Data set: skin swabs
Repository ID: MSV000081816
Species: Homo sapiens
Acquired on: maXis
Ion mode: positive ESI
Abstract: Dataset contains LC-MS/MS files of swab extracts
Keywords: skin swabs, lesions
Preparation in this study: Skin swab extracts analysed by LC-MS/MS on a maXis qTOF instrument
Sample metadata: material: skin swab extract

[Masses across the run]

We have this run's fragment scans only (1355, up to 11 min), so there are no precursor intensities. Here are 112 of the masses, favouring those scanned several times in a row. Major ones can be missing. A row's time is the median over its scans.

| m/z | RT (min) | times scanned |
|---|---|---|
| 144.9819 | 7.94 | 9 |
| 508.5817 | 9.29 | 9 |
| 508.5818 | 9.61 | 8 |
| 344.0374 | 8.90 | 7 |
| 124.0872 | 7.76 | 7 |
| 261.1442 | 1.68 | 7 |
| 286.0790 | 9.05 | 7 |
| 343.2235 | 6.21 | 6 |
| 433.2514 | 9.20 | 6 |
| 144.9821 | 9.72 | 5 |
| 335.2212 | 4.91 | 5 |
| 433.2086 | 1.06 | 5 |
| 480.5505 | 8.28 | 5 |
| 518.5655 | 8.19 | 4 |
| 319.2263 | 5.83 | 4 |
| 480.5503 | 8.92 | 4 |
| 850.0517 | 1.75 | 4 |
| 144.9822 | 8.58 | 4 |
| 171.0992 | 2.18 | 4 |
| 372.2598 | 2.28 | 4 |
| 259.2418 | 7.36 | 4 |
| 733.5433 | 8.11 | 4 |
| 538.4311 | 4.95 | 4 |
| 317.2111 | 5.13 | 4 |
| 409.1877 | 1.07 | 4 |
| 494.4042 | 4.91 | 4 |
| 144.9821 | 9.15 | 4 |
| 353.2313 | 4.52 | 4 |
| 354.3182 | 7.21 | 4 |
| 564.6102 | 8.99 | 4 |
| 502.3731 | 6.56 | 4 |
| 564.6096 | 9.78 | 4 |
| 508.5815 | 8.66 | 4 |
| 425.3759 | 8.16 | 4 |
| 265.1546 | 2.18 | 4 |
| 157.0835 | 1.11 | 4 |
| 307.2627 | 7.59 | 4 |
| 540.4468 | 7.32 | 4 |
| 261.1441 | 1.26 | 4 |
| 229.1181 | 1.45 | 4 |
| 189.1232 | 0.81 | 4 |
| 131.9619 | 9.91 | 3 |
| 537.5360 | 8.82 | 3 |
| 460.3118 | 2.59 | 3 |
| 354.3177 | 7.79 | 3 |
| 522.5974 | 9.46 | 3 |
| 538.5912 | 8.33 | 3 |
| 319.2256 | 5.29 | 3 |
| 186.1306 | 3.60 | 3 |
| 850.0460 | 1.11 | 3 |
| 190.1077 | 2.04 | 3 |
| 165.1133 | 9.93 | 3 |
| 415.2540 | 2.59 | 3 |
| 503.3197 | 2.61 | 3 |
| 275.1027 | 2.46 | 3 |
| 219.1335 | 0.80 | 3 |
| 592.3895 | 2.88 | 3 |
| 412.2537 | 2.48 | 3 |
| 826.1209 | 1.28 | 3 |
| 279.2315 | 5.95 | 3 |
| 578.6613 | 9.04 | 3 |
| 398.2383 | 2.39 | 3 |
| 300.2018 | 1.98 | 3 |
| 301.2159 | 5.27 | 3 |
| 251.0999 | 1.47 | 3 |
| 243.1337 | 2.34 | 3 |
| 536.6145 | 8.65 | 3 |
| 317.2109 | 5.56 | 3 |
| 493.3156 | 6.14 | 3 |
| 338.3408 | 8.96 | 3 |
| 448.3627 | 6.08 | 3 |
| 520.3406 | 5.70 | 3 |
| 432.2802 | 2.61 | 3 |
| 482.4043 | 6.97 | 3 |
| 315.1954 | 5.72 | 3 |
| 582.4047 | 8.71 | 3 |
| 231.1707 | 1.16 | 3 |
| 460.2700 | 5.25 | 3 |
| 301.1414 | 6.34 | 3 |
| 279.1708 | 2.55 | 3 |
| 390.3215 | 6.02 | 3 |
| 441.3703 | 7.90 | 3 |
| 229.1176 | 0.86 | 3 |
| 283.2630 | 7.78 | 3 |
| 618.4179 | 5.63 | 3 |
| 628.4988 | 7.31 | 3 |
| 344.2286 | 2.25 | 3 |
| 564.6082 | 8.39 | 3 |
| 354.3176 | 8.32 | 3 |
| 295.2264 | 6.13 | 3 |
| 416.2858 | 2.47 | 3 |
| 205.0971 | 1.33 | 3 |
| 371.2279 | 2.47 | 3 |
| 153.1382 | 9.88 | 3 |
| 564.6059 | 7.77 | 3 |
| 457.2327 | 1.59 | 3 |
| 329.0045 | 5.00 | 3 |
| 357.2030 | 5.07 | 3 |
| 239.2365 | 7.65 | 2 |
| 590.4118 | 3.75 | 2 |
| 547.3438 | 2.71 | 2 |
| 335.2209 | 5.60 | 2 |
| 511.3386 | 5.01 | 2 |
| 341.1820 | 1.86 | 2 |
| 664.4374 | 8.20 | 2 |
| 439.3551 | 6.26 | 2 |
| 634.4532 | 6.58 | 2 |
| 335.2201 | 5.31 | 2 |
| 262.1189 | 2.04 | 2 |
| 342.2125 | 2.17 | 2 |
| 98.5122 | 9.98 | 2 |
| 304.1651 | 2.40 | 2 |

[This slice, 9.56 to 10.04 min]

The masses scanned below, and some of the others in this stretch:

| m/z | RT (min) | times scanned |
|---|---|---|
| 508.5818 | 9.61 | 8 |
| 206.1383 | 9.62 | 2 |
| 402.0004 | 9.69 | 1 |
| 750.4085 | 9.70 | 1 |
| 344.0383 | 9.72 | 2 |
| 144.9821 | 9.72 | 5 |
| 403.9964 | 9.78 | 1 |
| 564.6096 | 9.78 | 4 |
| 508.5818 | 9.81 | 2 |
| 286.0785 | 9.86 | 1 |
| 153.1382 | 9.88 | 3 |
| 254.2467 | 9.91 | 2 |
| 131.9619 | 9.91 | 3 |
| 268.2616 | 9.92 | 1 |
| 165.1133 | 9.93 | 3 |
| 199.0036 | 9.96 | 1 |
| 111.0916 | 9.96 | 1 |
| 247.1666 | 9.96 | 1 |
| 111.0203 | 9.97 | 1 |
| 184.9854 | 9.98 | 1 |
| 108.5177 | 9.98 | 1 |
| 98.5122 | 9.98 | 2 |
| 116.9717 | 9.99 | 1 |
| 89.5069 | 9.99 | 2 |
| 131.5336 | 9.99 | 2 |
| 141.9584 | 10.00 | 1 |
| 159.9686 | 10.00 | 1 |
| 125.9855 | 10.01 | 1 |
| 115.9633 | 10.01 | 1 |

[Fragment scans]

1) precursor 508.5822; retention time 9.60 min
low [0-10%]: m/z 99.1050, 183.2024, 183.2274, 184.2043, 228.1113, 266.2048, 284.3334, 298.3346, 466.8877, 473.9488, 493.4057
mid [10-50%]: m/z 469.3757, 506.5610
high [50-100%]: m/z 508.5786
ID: Tentative composition C35H74N+.

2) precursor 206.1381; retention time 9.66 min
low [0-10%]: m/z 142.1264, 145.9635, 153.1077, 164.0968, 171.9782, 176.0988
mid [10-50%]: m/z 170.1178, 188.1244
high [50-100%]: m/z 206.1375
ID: Ion C9H20NO4+, likely [M+H]+ of C9H19NO4; structure open.

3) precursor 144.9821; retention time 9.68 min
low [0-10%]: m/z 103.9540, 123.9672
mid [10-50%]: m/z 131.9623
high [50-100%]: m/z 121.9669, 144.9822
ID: Tentative composition C5H2N2NaS+. A better scan would help confirm this.

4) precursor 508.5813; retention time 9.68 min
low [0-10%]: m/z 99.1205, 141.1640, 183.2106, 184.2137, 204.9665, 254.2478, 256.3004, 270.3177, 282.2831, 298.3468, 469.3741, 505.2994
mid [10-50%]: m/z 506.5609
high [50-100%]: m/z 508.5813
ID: Tentative composition C35H74N+.

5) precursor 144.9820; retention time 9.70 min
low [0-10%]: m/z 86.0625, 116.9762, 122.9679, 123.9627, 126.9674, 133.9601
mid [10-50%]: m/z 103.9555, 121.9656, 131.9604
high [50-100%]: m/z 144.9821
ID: Tentative composition C5H2N2NaS+. A better scan would help confirm this.

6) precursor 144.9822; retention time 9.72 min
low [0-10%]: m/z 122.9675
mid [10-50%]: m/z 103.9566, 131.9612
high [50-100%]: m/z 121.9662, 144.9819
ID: Reads as inorganic or metal-containing ion. Confidence 0.80.

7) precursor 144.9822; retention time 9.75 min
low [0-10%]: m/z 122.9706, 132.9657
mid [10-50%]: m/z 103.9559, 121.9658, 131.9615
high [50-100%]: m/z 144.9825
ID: Reads as inorganic or metal-containing ion. Confidence 0.80.

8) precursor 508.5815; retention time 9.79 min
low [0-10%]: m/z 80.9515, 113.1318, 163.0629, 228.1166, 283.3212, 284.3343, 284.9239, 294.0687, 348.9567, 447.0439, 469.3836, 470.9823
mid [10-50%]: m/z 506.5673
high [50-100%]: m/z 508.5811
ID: Tentative composition C35H74N+.

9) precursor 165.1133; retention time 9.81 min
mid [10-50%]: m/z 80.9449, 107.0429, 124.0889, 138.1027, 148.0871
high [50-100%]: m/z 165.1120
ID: Composition C8H13N4+; not identified further.

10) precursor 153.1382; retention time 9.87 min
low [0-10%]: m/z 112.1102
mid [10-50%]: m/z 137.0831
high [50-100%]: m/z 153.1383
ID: Tentative composition C9H17N2+. A better scan would help confirm this.

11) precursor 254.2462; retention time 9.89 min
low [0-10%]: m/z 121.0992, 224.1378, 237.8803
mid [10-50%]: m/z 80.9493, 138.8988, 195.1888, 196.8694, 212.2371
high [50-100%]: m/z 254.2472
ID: Tentative composition C16H32NO+. A better scan would help confirm this.

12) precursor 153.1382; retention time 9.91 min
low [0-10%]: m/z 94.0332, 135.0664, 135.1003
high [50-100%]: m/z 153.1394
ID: Composition C9H17N2+; not identified further. A better scan would help confirm this.

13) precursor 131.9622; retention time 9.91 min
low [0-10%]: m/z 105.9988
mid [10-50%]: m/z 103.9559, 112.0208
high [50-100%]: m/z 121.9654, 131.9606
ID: Reads as inorganic or metal-containing ion. A better scan would help confirm this. Confidence 0.71.

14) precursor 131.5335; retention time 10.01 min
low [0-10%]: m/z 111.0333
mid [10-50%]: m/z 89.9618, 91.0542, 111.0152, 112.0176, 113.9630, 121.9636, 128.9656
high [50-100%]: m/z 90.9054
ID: Reads as inorganic or metal-containing ion. A better scan would help confirm this. Confidence 0.55.

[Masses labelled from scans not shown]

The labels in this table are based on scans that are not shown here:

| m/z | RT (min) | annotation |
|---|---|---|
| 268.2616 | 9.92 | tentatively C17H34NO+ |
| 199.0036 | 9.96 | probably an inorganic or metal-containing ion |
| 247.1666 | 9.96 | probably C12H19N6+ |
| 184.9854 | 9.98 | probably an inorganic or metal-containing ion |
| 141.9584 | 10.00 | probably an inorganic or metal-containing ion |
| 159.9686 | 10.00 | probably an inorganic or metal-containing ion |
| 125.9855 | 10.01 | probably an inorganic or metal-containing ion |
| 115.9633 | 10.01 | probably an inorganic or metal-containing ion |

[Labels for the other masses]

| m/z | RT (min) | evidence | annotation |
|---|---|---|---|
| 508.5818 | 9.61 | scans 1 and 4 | tentatively C35H74N+ |
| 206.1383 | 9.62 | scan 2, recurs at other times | probably C9H19NO4 [M+H]+ (perhaps background, or a peak's tail) |
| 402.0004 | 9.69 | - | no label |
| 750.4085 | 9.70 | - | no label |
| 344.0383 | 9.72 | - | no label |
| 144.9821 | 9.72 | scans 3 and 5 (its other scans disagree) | tentatively C5H2N2NaS+ |
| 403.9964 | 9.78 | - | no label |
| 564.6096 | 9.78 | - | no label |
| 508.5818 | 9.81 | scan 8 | tentatively C35H74N+ |
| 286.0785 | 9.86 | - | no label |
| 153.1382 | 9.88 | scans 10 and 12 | tentatively C9H17N2+ |
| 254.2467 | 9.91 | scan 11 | tentatively C16H32NO+ |
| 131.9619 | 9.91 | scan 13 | probably an inorganic or metal-containing ion |
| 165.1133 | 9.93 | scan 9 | probably C8H13N4+ |
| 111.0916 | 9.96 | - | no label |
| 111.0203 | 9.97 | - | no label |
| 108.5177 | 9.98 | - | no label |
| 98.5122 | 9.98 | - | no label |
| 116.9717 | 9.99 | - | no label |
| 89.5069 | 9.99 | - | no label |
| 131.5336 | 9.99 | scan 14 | probably an inorganic or metal-containing ion |